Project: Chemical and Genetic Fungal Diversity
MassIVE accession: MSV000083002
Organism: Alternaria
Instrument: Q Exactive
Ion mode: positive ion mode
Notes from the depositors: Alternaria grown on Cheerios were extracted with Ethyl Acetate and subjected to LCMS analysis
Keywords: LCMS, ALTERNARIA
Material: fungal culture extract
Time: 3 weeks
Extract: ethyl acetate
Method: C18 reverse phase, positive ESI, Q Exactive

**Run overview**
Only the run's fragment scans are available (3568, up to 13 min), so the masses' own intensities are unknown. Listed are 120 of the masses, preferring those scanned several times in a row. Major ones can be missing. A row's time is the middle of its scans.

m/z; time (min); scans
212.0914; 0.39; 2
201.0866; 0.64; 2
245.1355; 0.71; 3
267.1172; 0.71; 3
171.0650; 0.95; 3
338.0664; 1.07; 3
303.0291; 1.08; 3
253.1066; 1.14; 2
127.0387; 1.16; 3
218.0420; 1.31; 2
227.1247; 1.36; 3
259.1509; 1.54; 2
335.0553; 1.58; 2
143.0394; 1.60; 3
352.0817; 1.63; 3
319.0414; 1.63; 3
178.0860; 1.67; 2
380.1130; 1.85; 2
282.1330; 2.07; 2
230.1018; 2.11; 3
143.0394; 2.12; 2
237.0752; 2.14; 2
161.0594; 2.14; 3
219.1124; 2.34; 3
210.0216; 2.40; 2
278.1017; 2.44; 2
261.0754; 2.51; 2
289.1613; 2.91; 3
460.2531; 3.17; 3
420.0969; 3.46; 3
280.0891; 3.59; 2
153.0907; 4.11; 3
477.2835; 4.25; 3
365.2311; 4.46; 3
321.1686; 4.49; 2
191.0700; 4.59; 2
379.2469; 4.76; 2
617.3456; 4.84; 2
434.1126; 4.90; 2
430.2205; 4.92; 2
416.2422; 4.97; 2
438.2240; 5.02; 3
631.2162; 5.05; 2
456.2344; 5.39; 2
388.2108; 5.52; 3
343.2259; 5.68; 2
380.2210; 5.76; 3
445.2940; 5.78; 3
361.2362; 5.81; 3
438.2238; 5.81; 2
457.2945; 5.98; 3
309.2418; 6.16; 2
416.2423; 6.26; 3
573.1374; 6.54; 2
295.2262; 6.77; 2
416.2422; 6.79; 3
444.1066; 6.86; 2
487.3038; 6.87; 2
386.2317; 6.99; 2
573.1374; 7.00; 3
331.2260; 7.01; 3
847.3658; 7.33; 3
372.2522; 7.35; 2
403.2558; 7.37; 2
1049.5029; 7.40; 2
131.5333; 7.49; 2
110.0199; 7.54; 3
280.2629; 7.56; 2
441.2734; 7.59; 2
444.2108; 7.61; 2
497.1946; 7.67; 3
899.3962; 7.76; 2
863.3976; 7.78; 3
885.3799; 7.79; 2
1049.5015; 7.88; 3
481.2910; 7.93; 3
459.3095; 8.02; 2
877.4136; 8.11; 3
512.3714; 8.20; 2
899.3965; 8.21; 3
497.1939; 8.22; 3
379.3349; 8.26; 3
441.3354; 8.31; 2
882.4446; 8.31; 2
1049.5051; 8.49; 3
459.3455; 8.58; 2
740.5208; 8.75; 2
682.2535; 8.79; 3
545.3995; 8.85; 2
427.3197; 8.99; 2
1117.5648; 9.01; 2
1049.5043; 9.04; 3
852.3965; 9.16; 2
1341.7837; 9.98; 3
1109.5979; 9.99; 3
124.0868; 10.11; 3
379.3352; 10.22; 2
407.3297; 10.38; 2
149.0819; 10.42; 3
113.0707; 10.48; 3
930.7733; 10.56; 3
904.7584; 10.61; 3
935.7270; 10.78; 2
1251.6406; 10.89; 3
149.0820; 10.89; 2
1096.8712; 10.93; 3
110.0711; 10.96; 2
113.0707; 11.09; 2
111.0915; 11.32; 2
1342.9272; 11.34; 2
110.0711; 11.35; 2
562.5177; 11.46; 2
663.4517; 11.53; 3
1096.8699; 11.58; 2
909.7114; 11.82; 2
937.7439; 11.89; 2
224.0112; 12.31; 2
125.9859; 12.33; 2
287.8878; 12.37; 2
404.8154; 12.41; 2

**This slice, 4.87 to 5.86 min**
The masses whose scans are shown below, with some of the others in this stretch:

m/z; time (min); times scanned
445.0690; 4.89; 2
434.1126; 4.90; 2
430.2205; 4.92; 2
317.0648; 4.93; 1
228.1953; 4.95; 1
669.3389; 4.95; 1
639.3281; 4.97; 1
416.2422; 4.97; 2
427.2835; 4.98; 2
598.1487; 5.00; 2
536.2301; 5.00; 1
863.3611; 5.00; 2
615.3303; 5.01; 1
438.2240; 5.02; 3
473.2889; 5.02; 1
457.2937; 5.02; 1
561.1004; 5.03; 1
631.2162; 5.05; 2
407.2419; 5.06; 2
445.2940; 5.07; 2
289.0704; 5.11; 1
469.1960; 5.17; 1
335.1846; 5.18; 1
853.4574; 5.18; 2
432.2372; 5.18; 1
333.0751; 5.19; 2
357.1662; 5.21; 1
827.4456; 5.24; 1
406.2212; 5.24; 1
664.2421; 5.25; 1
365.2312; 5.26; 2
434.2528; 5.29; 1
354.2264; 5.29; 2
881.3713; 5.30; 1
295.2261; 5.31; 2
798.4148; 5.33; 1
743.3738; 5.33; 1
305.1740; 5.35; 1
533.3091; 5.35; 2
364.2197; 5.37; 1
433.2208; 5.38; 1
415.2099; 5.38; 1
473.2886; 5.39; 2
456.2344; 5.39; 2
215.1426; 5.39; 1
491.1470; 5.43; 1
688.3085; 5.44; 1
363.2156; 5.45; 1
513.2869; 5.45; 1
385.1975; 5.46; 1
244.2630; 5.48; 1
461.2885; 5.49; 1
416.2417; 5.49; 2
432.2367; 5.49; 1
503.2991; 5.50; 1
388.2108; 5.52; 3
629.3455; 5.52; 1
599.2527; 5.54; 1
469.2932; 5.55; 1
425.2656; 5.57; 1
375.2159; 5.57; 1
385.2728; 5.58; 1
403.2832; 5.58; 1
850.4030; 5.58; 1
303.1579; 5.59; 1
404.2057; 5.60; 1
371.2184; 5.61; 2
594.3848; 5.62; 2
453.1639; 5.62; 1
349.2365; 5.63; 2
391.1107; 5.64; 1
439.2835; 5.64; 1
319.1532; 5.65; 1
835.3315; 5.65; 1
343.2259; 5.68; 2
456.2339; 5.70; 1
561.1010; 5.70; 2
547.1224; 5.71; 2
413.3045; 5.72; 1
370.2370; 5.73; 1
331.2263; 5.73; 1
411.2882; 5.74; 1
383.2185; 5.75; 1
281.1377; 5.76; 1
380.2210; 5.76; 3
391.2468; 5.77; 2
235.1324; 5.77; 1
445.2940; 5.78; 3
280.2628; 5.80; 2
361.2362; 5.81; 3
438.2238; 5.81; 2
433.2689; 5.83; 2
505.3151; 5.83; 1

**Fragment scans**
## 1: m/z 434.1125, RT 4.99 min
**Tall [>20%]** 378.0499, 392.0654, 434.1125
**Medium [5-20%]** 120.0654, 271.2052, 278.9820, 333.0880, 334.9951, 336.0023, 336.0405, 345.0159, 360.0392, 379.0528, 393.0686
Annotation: Precursor loses C3H6 to 392.0654, C4H8 to 378.0499. Small ions: 120.0654 C4H10NO3+.

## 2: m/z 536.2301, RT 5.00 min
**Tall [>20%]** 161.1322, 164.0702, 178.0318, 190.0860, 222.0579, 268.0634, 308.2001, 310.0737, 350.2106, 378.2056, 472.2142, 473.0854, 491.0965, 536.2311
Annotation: Tentative composition C27H38NO8S+. (p = 0.77).
Fragment ions:
- m/z 536.2311 precursor
- m/z 472.2142 C26H34NO5S+ (loss of CH2O2 + H2O)
- m/z 378.2056 C24H28NO3+
- m/z 350.2106 C23H28NO2+
- m/z 310.0737 C14H16NO5S+
- m/z 308.2001 C21H26NO+
- m/z 268.0634 C12H14NO4S+
- m/z 222.0579 C11H12NO2S+
- m/z 190.0860 C11H12NO2+
- m/z 178.0318 C9H8NOS+
- m/z 164.0702 C9H10NO2+
- m/z 161.1322 C12H17+

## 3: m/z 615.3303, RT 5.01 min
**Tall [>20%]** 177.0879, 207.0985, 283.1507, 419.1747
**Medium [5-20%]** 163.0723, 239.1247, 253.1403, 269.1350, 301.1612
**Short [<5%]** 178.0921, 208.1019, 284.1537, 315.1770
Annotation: Tentative composition C26H51N2O14+. This ion alone may not settle the call.

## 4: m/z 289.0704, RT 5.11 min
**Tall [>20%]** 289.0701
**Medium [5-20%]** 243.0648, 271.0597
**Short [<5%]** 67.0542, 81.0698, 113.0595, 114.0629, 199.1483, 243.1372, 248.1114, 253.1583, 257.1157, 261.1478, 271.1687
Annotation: C15H13O6+; most likely C15H12O6 as [M+H]+. No structure assigned.

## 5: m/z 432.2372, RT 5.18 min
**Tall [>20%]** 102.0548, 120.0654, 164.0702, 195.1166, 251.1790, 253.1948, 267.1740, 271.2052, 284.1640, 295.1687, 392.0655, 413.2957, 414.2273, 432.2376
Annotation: C24H34NO6+; most likely C24H33NO6 as [M+H]+. No structure assigned. (p = 0.76).
Fragment ions:
- m/z 432.2376 precursor
- m/z 414.2273 C24H32NO5+ (loss of H2O)
- m/z 295.1687 C20H23O2+
- m/z 284.1640 C18H22NO2+
- m/z 271.2052 C19H27O+
- m/z 267.1740 C19H23O+
- m/z 253.1948 C19H25+
- m/z 251.1790 C19H23+
- m/z 195.1166 C15H15+
- m/z 164.0702 C9H10NO2+
- m/z 120.0654 C4H10NO3+
- m/z 102.0548 C4H8NO2+

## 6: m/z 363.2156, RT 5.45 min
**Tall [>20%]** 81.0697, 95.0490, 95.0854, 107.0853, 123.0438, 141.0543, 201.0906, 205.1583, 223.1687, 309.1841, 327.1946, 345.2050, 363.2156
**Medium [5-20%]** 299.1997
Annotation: Ion formula C21H31O5+; adduct and structure open. (p = 1.00). Class: Prenol lipids.
Fragment ions:
- m/z 363.2156 precursor
- m/z 345.2050 C21H29O4+ (loss of H2O)
- m/z 327.1946 C21H27O3+ (loss of 2 H2O)
- m/z 309.1841 C21H25O2+ (loss of 3 H2O)
- m/z 299.1997 C20H27O2+ (loss of CH2O2 + H2O)
- m/z 223.1687 C14H23O2+
- m/z 205.1583 C14H21O+
- m/z 201.0906 C13H13O2+
- m/z 141.0543 C7H9O3+
- m/z 123.0438 C7H7O2+
- m/z 107.0853 C8H11+
- m/z 95.0854 C7H11+
- m/z 95.0490 C6H7O+
- m/z 81.0697 C6H9+

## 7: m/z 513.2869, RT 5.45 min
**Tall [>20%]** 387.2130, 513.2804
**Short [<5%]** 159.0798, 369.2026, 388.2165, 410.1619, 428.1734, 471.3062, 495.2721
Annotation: Not annotated.

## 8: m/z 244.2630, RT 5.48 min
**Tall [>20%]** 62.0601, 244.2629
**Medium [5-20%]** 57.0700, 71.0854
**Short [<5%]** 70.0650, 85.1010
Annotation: C15H34NO+; most likely C15H33NO as [M+H]+. No structure assigned. (p = 0.99).
Chance of each structure for C15H33NO [M+H]+:
- 2-(tridecan-2-ylamino)ethanol, CCCCCCCCCCCC(C)NCCO (16%)
- none of these (84%)
Fragment ions:
- m/z 244.2629 precursor
- m/z 85.1010 C6H13+
- m/z 71.0854 C5H11+
- m/z 62.0601 C2H8NO+
- m/z 57.0700 C4H9+

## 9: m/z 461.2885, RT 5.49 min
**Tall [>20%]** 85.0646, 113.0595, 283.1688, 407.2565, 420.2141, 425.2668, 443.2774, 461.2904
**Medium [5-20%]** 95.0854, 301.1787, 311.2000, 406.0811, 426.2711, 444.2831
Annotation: Ion formula C27H41O6+; adduct and structure open. (p = 0.99).
Fragment ions:
- m/z 461.2904 precursor
- m/z 443.2774 C27H39O5+ (loss of H2O)
- m/z 425.2668 C27H37O4+ (loss of 2 H2O)
- m/z 407.2565 C27H35O3+ (loss of 3 H2O)
- m/z 311.2000 C21H27O2+
- m/z 301.1787 C19H25O3+
- m/z 283.1688 C19H23O2+
- m/z 113.0595 C6H9O2+
- m/z 95.0854 C7H11+
- m/z 85.0646 C5H9O+

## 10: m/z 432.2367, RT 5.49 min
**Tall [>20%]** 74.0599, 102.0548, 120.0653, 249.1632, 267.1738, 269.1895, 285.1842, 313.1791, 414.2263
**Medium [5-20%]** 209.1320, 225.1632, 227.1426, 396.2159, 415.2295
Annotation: C24H34NO6+; most likely C24H33NO6 as [M+H]+. No structure assigned. (p = 0.70).
Fragment ions:
- m/z 414.2263 C24H32NO5+ (loss of H2O)
- m/z 396.2159 C24H30NO4+ (loss of 2 H2O)
- m/z 313.1791 C20H25O3+
- m/z 285.1842 C19H25O2+
- m/z 269.1895 C19H25O+
- m/z 267.1738 C19H23O+
- m/z 249.1632 C19H21+
- m/z 227.1426 C16H19O+
- m/z 225.1632 C17H21+
- m/z 209.1320 C16H17+
- m/z 120.0653 C4H10NO3+
- m/z 102.0548 C4H8NO2+
- m/z 74.0599 C3H8NO+

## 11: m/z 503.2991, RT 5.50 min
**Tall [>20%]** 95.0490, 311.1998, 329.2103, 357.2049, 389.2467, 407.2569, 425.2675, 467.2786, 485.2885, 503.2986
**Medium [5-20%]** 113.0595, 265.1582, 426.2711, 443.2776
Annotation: Ion formula C29H43O7+; adduct and structure open. (p = 0.99).
Fragment ions:
- m/z 503.2986 precursor
- m/z 485.2885 C29H41O6+ (loss of H2O)
- m/z 467.2786 C29H39O5+ (loss of 2 H2O)
- m/z 443.2776 C27H39O5+ (loss of C2H4O2)
- m/z 425.2675 C27H37O4+ (loss of C2H6O3)
- m/z 407.2569 C27H35O3+
- m/z 389.2467 C27H33O2+
- m/z 357.2049 C22H29O4+
- m/z 329.2103 C21H29O3+
- m/z 311.1998 C21H27O2+
- m/z 265.1582 C19H21O+
- m/z 113.0595 C6H9O2+
- m/z 95.0490 C6H7O+

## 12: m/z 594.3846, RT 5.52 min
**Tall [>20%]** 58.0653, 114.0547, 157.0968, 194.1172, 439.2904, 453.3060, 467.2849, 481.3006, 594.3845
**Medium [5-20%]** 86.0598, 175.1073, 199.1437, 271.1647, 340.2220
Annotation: C30H52N5O7+; most likely C30H51N5O7 as [M+H]+. No structure assigned. (p = 0.97). Class: Peptidomimetics.
Chance of each structure for C30H51N5O7 [M+H]+:
- Destruxin B, CCC(C)C1N=C(O)C2CCCN2C(=O)C(CC(C)C)OC(=O)CCN=C(O)C(C)N(C)C(=O)C(C(C)C)N(C)C1=O (10%)
- Bursaphelocide-B, CCC(C)C1N=C(O)C2CCCN2C(=O)C(C(C)CC)OC(=O)CCN=C(O)C(C)N(C)C(=O)C(C(C)C)N(C)C1=O (5%)
- none of these (85%)
Fragment ions:
- m/z 594.3845 precursor
- m/z 481.3006 C24H41N4O6+
- m/z 467.2849 C23H39N4O6+
- m/z 453.3060 C23H41N4O5+
- m/z 439.2904 C22H39N4O5+
- m/z 340.2220 C17H30N3O4+
- m/z 271.1647 C13H23N2O4+
- m/z 199.1437 C10H19N2O2+
- m/z 194.1172 C11H16NO2+
- m/z 175.1073 C7H15N2O3+
- m/z 157.0968 C7H13N2O2+
- m/z 114.0547 C5H8NO2+
- m/z 86.0598 C4H8NO+
- m/z 58.0653 C3H8N+

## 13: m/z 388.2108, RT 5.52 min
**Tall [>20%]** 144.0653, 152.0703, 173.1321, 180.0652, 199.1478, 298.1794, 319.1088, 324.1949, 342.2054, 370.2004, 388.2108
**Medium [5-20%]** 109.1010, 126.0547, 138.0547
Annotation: C22H30NO5+; most likely C22H29NO5 as [M+H]+. No structure assigned. (p = 0.92).
Fragment ions:
- m/z 388.2108 precursor
- m/z 370.2004 C22H28NO4+ (loss of H2O)
- m/z 342.2054 C21H28NO3+ (loss of CH2O2)
- m/z 324.1949 C21H26NO2+ (loss of CH2O2 + H2O)
- m/z 298.1794 C19H24NO2+ (loss of C3H6O3)
- m/z 199.1478 C15H19+
- m/z 180.0652 C9H10NO3+
- m/z 173.1321 C13H17+
- m/z 152.0703 C8H10NO2+
- m/z 144.0653 C6H10NO3+
- m/z 138.0547 C7H8NO2+
- m/z 126.0547 C6H8NO2+
- m/z 109.1010 C8H13+

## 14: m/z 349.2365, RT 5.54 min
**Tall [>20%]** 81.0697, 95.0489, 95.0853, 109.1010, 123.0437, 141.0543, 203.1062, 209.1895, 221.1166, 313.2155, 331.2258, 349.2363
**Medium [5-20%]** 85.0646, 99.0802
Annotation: Ion formula C21H33O4+; adduct and structure open. (p = 1.00). Class: Prenol lipids.
Fragment ions:
- m/z 349.2363 precursor
- m/z 331.2258 C21H31O3+ (loss of H2O)
- m/z 313.2155 C21H29O2+ (loss of 2 H2O)
- m/z 221.1166 C13H17O3+
- m/z 209.1895 C14H25O+
- m/z 203.1062 C13H15O2+
- m/z 141.0543 C7H9O3+
- m/z 123.0437 C7H7O2+
- m/z 109.1010 C8H13+
- m/z 99.0802 C6H11O+
- m/z 95.0853 C7H11+
- m/z 95.0489 C6H7O+
- m/z 85.0646 C5H9O+
- m/z 81.0697 C6H9+

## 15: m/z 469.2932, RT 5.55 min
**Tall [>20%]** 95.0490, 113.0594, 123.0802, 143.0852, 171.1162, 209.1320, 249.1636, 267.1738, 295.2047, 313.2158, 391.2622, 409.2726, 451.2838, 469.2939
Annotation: Ion formula C29H41O5+; adduct and structure open. (p = 0.98). Class: Steroids and steroid derivatives.
Fragment ions:
- m/z 469.2939 precursor
- m/z 451.2838 C29H39O4+ (loss of H2O)
- m/z 409.2726 C27H37O3+ (loss of C2H4O2)
- m/z 391.2622 C27H35O2+ (loss of C2H6O3)
- m/z 313.2158 C21H29O2+
- m/z 295.2047 C21H27O+
- m/z 267.1738 C19H23O+
- m/z 249.1636 C19H21+
- m/z 209.1320 C16H17+
- m/z 171.1162 C13H15+
- m/z 143.0852 C11H11+
- m/z 123.0802 C8H11O+
- m/z 113.0594 C6H9O2+
- m/z 95.0490 C6H7O+

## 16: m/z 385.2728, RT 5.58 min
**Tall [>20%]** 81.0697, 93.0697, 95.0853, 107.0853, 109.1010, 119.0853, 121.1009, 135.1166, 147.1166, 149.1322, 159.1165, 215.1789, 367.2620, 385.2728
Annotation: Ion formula C25H37O3+; adduct and structure open. (p = 1.00). Class: Prenol lipids.
Fragment ions:
- m/z 385.2728 precursor
- m/z 367.2620 C25H35O2+ (loss of H2O)
- m/z 215.1789 C16H23+
- m/z 159.1165 C12H15+
- m/z 149.1322 C11H17+
- m/z 147.1166 C11H15+
- m/z 135.1166 C10H15+
- m/z 121.1009 C9H13+
- m/z 119.0853 C9H11+
- m/z 109.1010 C8H13+
- m/z 107.0853 C8H11+
- m/z 95.0853 C7H11+
- m/z 93.0697 C7H9+
- m/z 81.0697 C6H9+

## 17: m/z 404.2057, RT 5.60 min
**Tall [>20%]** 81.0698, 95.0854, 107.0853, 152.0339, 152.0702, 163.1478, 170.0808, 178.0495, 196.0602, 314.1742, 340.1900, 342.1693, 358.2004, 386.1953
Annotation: C22H30NO6+; most likely C22H29NO6 as [M+H]+. No structure assigned. (p = 0.98).
Fragment ions:
- m/z 386.1953 C22H28NO5+ (loss of H2O)
- m/z 358.2004 C21H28NO4+ (loss of CH2O2)
- m/z 342.1693 C20H24NO4+ (loss of C2H6O2)
- m/z 340.1900 C21H26NO3+ (loss of CH2O2 + H2O)
- m/z 314.1742 C19H24NO3+ (loss of C3H6O3)
- m/z 196.0602 C9H10NO4+
- m/z 178.0495 C9H8NO3+
- m/z 170.0808 C8H12NO3+
- m/z 163.1478 C12H19+
- m/z 152.0702 C8H10NO2+
- m/z 152.0339 C7H6NO3+
- m/z 107.0853 C8H11+
- m/z 95.0854 C7H11+
- m/z 81.0698 C6H9+

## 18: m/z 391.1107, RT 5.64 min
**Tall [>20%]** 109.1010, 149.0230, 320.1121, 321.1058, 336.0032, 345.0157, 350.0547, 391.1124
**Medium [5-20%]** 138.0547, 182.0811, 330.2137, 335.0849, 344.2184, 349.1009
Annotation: Precursor loses C2H2O to 349.1009. Small ions: 138.0547 C7H8NO2+, 109.1010 C8H13+.

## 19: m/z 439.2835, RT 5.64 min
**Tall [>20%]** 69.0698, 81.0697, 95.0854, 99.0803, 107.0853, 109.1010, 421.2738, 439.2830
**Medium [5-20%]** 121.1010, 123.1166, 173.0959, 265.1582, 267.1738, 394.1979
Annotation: Ion formula C28H39O4+; adduct and structure open. (p = 0.98).
Fragment ions:
- m/z 439.2830 precursor
- m/z 421.2738 C28H37O3+ (loss of H2O)
- m/z 267.1738 C19H23O+
- m/z 265.1582 C19H21O+
- m/z 173.0959 C12H13O+
- m/z 123.1166 C9H15+
- m/z 121.1010 C9H13+
- m/z 109.1010 C8H13+
- m/z 107.0853 C8H11+
- m/z 99.0803 C6H11O+
- m/z 95.0854 C7H11+
- m/z 81.0697 C6H9+
- m/z 69.0698 C5H9+

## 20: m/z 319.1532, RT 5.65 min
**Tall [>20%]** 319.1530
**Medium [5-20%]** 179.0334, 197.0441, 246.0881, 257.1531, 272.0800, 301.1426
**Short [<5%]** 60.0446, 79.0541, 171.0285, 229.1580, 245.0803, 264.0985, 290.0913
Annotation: C18H23O5+; most likely C18H22O5 as [M+H]+. No structure assigned. (p = 0.93).
Fragment ions:
- m/z 319.1530 precursor
- m/z 301.1426 C18H21O4+ (loss of H2O)
- m/z 264.0985 C14H16O5+•
- m/z 257.1531 C17H21O2+ (loss of CH2O3)
- m/z 246.0881 C14H14O4+•
- m/z 245.0803 C14H13O4+ (loss of C4H10O)
- m/z 229.1580 C16H21O+ (loss of C2H2O4)
- m/z 197.0441 C9H9O5+
- m/z 179.0334 C9H7O4+
- m/z 171.0285 C7H7O5+
- m/z 79.0541 C6H7+

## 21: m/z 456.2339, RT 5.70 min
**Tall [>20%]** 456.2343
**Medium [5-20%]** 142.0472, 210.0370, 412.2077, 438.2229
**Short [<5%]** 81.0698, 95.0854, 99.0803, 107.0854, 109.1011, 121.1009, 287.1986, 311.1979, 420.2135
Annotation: C24H35NNaO6+; most likely C24H35NO6 as [M+Na]+. No structure assigned. (p = 0.97).
Fragment ions:
- m/z 456.2343 precursor
- m/z 438.2229 C24H33NNaO5+ (loss of H2O)
- m/z 412.2077 C22H31NNaO5+ (loss of C2H4O)
- m/z 311.1979 C19H28NaO2+
- m/z 287.1986 C17H28NaO2+
- m/z 210.0370 C7H9NNaO5+
- m/z 142.0472 C4H9NNaO3+
- m/z 121.1009 C9H13+
- m/z 109.1011 C8H13+
- m/z 107.0854 C8H11+
- m/z 99.0803 C6H11O+
- m/z 95.0854 C7H11+
- m/z 81.0698 C6H9+

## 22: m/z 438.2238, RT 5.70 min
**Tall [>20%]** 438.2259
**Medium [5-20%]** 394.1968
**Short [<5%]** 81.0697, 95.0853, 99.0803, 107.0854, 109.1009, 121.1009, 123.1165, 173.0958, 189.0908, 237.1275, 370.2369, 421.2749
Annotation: C24H33NNaO5+; most likely C24H33NO5 as [M+Na]+. No structure assigned. A better scan would help confirm this. (p = 0.85).
Fragment ions:
- m/z 438.2259 precursor
- m/z 394.1968 C22H29NNaO4+ (loss of C2H4O)
- m/z 370.2369 C23H32NO3+ (loss of CHNaO2)
- m/z 237.1275 C17H17O+
- m/z 189.0908 C12H13O2+
- m/z 173.0958 C12H13O+
- m/z 123.1165 C9H15+
- m/z 121.1009 C9H13+
- m/z 109.1009 C8H13+
- m/z 107.0854 C8H11+
- m/z 99.0803 C6H11O+
- m/z 95.0853 C7H11+
- m/z 81.0697 C6H9+

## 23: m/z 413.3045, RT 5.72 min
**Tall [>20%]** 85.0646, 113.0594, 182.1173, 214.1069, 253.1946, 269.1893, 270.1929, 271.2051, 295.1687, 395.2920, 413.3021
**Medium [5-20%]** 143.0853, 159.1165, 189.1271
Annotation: Ion formula C27H41O3+; adduct and structure open. Possibly formed in the source. (p = 1.00).
Fragment ions:
- m/z 413.3021 precursor
- m/z 271.2051 C19H27O+
- m/z 269.1893 C19H25O+
- m/z 253.1946 C19H25+
- m/z 189.1271 C13H17O+
- m/z 159.1165 C12H15+
- m/z 143.0853 C11H11+
- m/z 113.0594 C6H9O2+
- m/z 85.0646 C5H9O+

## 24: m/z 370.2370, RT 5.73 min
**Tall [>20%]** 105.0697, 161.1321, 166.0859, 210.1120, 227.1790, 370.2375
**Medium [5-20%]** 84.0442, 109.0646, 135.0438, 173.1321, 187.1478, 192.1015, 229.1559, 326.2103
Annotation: Ion formula C23H32NO3+; adduct and structure open. (p = 0.93).
Fragment ions:
- m/z 370.2375 precursor
- m/z 326.2103 C21H28NO2+ (loss of C2H4O)
- m/z 227.1790 C17H23+
- m/z 210.1120 C11H16NO3+
- m/z 192.1015 C11H14NO2+
- m/z 187.1478 C14H19+
- m/z 173.1321 C13H17+
- m/z 166.0859 C9H12NO2+
- m/z 161.1321 C12H17+
- m/z 135.0438 C8H7O2+
- m/z 109.0646 C7H9O+
- m/z 105.0697 C8H9+
- m/z 84.0442 C4H6NO+

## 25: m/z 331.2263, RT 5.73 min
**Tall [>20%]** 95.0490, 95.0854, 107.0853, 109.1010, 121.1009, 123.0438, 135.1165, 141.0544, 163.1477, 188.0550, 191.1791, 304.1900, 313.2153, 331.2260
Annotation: Ion formula C21H31O3+; adduct and structure open. (p = 0.97).
Fragment ions:
- m/z 331.2260 precursor
- m/z 313.2153 C21H29O2+ (loss of H2O)
- m/z 191.1791 C14H23+
- m/z 163.1477 C12H19+
- m/z 141.0544 C7H9O3+
- m/z 135.1165 C10H15+
- m/z 123.0438 C7H7O2+
- m/z 121.1009 C9H13+
- m/z 109.1010 C8H13+
- m/z 107.0853 C8H11+
- m/z 95.0854 C7H11+
- m/z 95.0490 C6H7O+

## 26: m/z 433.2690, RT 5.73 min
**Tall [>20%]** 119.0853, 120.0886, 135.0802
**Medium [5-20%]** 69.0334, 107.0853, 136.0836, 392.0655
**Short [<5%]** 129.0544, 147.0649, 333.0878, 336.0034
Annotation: Elutes with scan 22, and together they fit one molecule, C24H33NO5, as [M+Na]+ there and [M+NH4]+ here. So this ion is probably C24H37N2O5+.
Fragment ions:
- m/z 135.0802 C9H11O+
- m/z 129.0544 C6H9O3+
- m/z 119.0853 C9H11+
- m/z 107.0853 C8H11+
- m/z 69.0334 C4H5O+

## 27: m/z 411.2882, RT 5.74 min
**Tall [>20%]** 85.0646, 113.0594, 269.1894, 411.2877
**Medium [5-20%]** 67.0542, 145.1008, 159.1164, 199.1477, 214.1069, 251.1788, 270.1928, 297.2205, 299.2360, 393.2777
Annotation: Ion formula C27H39O3+; adduct and structure open. (p = 1.00). Class: Steroids and steroid derivatives.
Fragment ions:
- m/z 411.2877 precursor
- m/z 393.2777 C27H37O2+ (loss of H2O)
- m/z 299.2360 C21H31O+
- m/z 297.2205 C21H29O+
- m/z 269.1894 C19H25O+
- m/z 251.1788 C19H23+
- m/z 199.1477 C15H19+
- m/z 159.1164 C12H15+
- m/z 145.1008 C11H13+
- m/z 113.0594 C6H9O2+
- m/z 85.0646 C5H9O+
- m/z 67.0542 C5H7+

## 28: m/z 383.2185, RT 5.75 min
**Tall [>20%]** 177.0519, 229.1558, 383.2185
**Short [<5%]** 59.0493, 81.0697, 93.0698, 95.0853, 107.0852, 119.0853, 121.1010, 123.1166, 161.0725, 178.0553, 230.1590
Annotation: C22H32NaO4+; most likely C22H32O4 as [M+Na]+. No structure assigned. (p = 0.97).
Fragment ions:
- m/z 383.2185 precursor
- m/z 229.1558 C14H22NaO+
- m/z 177.0519 C8H10NaO3+
- m/z 123.1166 C9H15+
- m/z 121.1010 C9H13+
- m/z 119.0853 C9H11+
- m/z 107.0852 C8H11+
- m/z 93.0698 C7H9+
- m/z 81.0697 C6H9+

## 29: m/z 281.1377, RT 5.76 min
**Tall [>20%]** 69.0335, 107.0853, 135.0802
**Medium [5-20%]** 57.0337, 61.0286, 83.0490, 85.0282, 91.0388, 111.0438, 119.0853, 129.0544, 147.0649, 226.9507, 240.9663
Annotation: Ion formula C15H21O5+; adduct and structure open. (p = 1.00).
Chance of each structure for C15H22O6 [M+H-H2O]+:
- Cc1ccc(C2OC(CO)C(O)C(C(O)CO)O2)cc1C (27%)
- Cc1ccc(C2OCC(O)C(C(O)C(O)CO)O2)cc1C (9%)
- Cc1ccc(C2OCC(O)C(C(O)C(O)CO)O2)c(C)c1 (7%)
- none of these (57%)
Fragment ions:
- m/z 147.0649 C6H11O4+
- m/z 135.0802 C9H11O+
- m/z 129.0544 C6H9O3+
- m/z 119.0853 C9H11+
- m/z 111.0438 C6H7O2+
- m/z 107.0853 C8H11+
- m/z 91.0388 C3H7O3+
- m/z 85.0282 C4H5O2+
- m/z 83.0490 C5H7O+
- m/z 69.0335 C4H5O+
- m/z 61.0286 C2H5O2+
- m/z 57.0337 C3H5O+

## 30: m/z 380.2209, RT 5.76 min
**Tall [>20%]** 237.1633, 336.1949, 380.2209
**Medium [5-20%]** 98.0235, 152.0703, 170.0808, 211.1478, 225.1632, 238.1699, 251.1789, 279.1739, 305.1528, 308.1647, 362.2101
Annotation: Ion formula C24H30NO3+; adduct and structure open. (p = 0.97).
Fragment ions:
- m/z 380.2209 precursor
- m/z 362.2101 C24H28NO2+ (loss of H2O)
- m/z 336.1949 C22H26NO2+ (loss of C2H4O)
- m/z 308.1647 C20H22NO2+ (loss of C4H8O)
- m/z 305.1528 C21H21O2+ (loss of C3H9NO)
- m/z 279.1739 C20H23O+
- m/z 251.1789 C19H23+
- m/z 237.1633 C18H21+
- m/z 225.1632 C17H21+
- m/z 211.1478 C16H19+
- m/z 170.0808 C8H12NO3+
- m/z 152.0703 C8H10NO2+
- m/z 98.0235 C4H4NO2+

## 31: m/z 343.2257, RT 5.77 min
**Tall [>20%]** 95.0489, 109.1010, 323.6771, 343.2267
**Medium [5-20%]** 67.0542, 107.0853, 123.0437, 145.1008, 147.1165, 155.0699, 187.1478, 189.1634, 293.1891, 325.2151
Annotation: Ion formula C22H31O3+; adduct and structure open. (p = 1.00).
Fragment ions:
- m/z 343.2267 precursor
- m/z 325.2151 C22H29O2+ (loss of H2O)
- m/z 293.1891 C21H25O+
- m/z 189.1634 C14H21+
- m/z 187.1478 C14H19+
- m/z 155.0699 C8H11O3+
- m/z 147.1165 C11H15+
- m/z 145.1008 C11H13+
- m/z 123.0437 C7H7O2+
- m/z 109.1010 C8H13+
- m/z 107.0853 C8H11+
- m/z 95.0489 C6H7O+
- m/z 67.0542 C5H7+

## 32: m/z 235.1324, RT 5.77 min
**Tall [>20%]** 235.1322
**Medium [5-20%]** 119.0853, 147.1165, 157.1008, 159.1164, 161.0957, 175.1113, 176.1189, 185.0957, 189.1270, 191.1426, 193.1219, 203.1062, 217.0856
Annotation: Ion formula C14H19O3+; adduct and structure open. (p = 1.00). Class: Pyrans.
Fragment ions:
- m/z 235.1322 precursor
- m/z 203.1062 C13H15O2+ (loss of CH4O)
- m/z 193.1219 C12H17O2+ (loss of C2H2O)
- m/z 191.1426 C13H19O+ (loss of CO2)
- m/z 189.1270 C13H17O+ (loss of CH2O2)
- m/z 185.0957 C13H13O+
- m/z 176.1189 C12H16O+•
- m/z 175.1113 C12H15O+ (loss of C2H4O2)
- m/z 161.0957 C11H13O+ (loss of C3H6O2)
- m/z 159.1164 C12H15+ (loss of C2H4O3)
- m/z 157.1008 C12H13+ (loss of C2H6O3)
- m/z 147.1165 C11H15+ (loss of C3H4O3)
- m/z 119.0853 C9H11+

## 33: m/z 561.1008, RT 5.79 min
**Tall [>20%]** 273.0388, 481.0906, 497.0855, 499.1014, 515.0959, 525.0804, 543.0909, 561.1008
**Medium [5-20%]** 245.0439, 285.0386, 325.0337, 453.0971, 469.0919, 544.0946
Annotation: Ion formula C29H21O12+; adduct and structure open. (p = 0.99).
Fragment ions:
- m/z 561.1008 precursor
- m/z 543.0909 C29H19O11+ (loss of H2O)
- m/z 525.0804 C29H17O10+ (loss of 2 H2O)
- m/z 515.0959 C28H19O10+ (loss of CH2O2)
- m/z 499.1014 C28H19O9+ (loss of CH2O3)
- m/z 497.0855 C28H17O9+ (loss of CH2O2 + H2O)
- m/z 481.0906 C28H17O8+ (loss of CH4O4)
- m/z 469.0919 C27H17O8+ (loss of C2H4O4)
- m/z 453.0971 C27H17O7+
- m/z 325.0337 C17H9O7+
- m/z 285.0386 C15H9O6+
- m/z 273.0388 C14H9O6+
- m/z 245.0439 C13H9O5+

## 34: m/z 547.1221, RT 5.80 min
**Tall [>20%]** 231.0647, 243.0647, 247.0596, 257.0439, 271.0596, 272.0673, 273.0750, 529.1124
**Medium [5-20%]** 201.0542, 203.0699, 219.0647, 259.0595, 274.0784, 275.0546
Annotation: Ion formula C29H23O11+; adduct and structure open. (p = 1.00).
Fragment ions:
- m/z 529.1124 C29H21O10+ (loss of H2O)
- m/z 275.0546 C14H11O6+
- m/z 273.0750 C15H13O5+
- m/z 272.0673 C15H12O5+•
- m/z 271.0596 C15H11O5+
- m/z 259.0595 C14H11O5+
- m/z 257.0439 C14H9O5+
- m/z 247.0596 C13H11O5+
- m/z 243.0647 C14H11O4+
- m/z 231.0647 C13H11O4+
- m/z 219.0647 C12H11O4+
- m/z 203.0699 C12H11O3+
- m/z 201.0542 C12H9O3+

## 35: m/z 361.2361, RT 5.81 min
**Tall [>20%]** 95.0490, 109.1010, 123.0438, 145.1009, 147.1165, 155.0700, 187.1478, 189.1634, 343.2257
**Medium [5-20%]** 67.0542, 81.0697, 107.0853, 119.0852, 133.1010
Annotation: Elutes with scan 28, and the two masses fit one molecule, C22H32O4, as [M+Na]+ there and [M+H]+ here. So this ion is probably C22H33O4+.
Fragment ions:
- m/z 343.2257 C22H31O3+ (loss of H2O)
- m/z 189.1634 C14H21+
- m/z 187.1478 C14H19+
- m/z 155.0700 C8H11O3+
- m/z 147.1165 C11H15+
- m/z 145.1009 C11H13+
- m/z 133.1010 C10H13+
- m/z 123.0438 C7H7O2+
- m/z 119.0852 C9H11+
- m/z 109.1010 C8H13+
- m/z 107.0853 C8H11+
- m/z 95.0490 C6H7O+
- m/z 81.0697 C6H9+
- m/z 67.0542 C5H7+

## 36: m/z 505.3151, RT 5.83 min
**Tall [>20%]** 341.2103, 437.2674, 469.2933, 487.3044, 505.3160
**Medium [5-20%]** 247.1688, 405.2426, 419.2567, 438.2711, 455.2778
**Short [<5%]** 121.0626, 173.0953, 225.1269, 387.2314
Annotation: Ion formula C29H45O7+; adduct and structure open. (p = 0.99).
Fragment ions:
- m/z 505.3160 precursor
- m/z 487.3044 C29H43O6+ (loss of H2O)
- m/z 469.2933 C29H41O5+ (loss of 2 H2O)
- m/z 455.2778 C28H39O5+
- m/z 437.2674 C28H37O4+
- m/z 419.2567 C28H35O3+
- m/z 405.2426 C27H33O3+
- m/z 387.2314 C27H31O2+
- m/z 341.2103 C22H29O3+
- m/z 247.1688 C16H23O2+
- m/z 225.1269 C16H17O+
- m/z 173.0953 C12H13O+

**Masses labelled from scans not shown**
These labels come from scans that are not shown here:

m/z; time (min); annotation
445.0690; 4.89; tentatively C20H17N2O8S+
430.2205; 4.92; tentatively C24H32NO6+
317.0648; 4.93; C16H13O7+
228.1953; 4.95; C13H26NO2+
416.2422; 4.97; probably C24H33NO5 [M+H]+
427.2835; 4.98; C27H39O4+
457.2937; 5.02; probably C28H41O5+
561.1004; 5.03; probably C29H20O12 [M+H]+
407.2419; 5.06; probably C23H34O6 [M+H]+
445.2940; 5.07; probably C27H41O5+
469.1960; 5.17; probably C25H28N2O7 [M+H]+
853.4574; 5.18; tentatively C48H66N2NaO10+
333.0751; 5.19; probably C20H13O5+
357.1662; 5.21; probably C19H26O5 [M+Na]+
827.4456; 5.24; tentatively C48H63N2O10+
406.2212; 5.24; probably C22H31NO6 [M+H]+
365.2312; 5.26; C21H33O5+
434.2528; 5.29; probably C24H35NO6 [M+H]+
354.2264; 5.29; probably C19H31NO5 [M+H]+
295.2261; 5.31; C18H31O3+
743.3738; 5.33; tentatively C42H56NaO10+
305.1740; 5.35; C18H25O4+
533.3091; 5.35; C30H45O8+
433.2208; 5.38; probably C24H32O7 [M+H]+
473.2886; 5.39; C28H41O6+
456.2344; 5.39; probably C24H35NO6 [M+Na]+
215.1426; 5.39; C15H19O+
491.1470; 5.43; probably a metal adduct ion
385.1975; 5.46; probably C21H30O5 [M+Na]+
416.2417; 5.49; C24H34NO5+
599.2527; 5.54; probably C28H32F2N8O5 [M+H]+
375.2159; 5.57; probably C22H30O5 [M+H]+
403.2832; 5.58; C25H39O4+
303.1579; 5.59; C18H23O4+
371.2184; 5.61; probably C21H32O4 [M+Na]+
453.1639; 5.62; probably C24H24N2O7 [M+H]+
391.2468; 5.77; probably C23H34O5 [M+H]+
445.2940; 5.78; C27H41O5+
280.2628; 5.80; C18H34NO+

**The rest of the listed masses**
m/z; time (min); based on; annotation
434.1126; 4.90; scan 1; no label
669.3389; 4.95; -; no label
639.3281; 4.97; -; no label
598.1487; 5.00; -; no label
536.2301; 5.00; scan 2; tentatively C27H38NO8S+
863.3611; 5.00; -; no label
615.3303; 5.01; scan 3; tentatively C26H51N2O14+
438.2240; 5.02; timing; probably [M+Na]+ of the molecule that gives 416.2422 (C24H33NO5)
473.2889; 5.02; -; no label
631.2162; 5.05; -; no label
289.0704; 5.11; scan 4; probably C15H12O6 [M+H]+
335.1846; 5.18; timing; probably [M+H]+ of the molecule that gives 357.1662 (C19H26O5)
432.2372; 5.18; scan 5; probably C24H33NO6 [M+H]+
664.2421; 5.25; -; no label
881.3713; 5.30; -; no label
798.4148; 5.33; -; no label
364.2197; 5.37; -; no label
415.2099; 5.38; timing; probably [M+H-H2O]+ of the molecule that gives 433.2208 (C24H32O7)
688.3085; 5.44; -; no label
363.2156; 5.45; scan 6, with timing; probably [M+H]+ of the molecule that gives 385.1975 (C21H30O5)
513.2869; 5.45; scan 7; no label
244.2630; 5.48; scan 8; probably C15H33NO [M+H]+
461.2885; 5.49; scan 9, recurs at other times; C27H41O6+ (perhaps background, or a peak's tail)
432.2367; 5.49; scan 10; probably C24H33NO6 [M+H]+
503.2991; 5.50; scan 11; C29H43O7+
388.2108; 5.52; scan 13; probably C22H29NO5 [M+H]+
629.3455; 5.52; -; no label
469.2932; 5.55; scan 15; C29H41O5+
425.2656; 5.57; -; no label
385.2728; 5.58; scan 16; C25H37O3+
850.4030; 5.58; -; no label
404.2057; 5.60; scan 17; probably C22H29NO6 [M+H]+
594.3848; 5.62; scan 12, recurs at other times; probably C30H51N5O7 [M+H]+ (perhaps background, or a peak's tail)
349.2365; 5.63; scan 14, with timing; probably [M+H]+ of the molecule that gives 371.2184 (C21H32O4)
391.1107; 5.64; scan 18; no label
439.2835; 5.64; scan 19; C28H39O4+
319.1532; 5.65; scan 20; probably C18H22O5 [M+H]+
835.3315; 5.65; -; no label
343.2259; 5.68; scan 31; C22H31O3+
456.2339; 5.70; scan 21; probably C24H35NO6 [M+Na]+
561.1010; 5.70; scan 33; C29H21O12+
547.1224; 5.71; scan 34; C29H23O11+
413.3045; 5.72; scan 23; C27H41O3+
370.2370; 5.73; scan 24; C23H32NO3+
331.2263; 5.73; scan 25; C21H31O3+
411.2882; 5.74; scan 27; C27H39O3+
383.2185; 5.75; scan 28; probably C22H32O4 [M+Na]+
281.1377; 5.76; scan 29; C15H21O5+
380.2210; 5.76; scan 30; C24H30NO3+
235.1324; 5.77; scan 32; C14H19O3+
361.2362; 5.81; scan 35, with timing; probably [M+H]+ of the molecule that gives 383.2185 (C22H32O4)
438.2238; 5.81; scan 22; probably C24H33NO5 [M+Na]+
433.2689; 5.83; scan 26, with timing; probably [M+NH4]+ of the molecule that gives 438.2238 (C24H33NO5)
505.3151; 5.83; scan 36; C29H45O7+

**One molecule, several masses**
- At 4.97 min, 2 masses probably come from one molecule, C24H33NO5: 416.2422 [M+H]+ and 438.2240 [M+Na]+.
- At 5.21 min, 2 masses probably come from one molecule, C19H26O5: 357.1662 [M+Na]+ and 335.1846 [M+H]+.
- At 5.38 min, 2 masses probably come from one molecule, C24H32O7: 433.2208 [M+H]+ and 415.2099 [M+H-H2O]+.
- At 5.46 min, 2 masses probably come from one molecule, C21H30O5: 385.1975 [M+Na]+ and 363.2156 [M+H]+.
- At 5.61 min, 2 masses probably come from one molecule, C21H32O4: 371.2184 [M+Na]+ and 349.2365 [M+H]+.
- At 5.75 min, 2 masses probably come from one molecule, C22H32O4: 383.2185 [M+Na]+ and 361.2362 [M+H]+.
- At 5.81 min, 2 masses probably come from one molecule, C24H33NO5: 438.2238 [M+Na]+ and 433.2689 [M+NH4]+.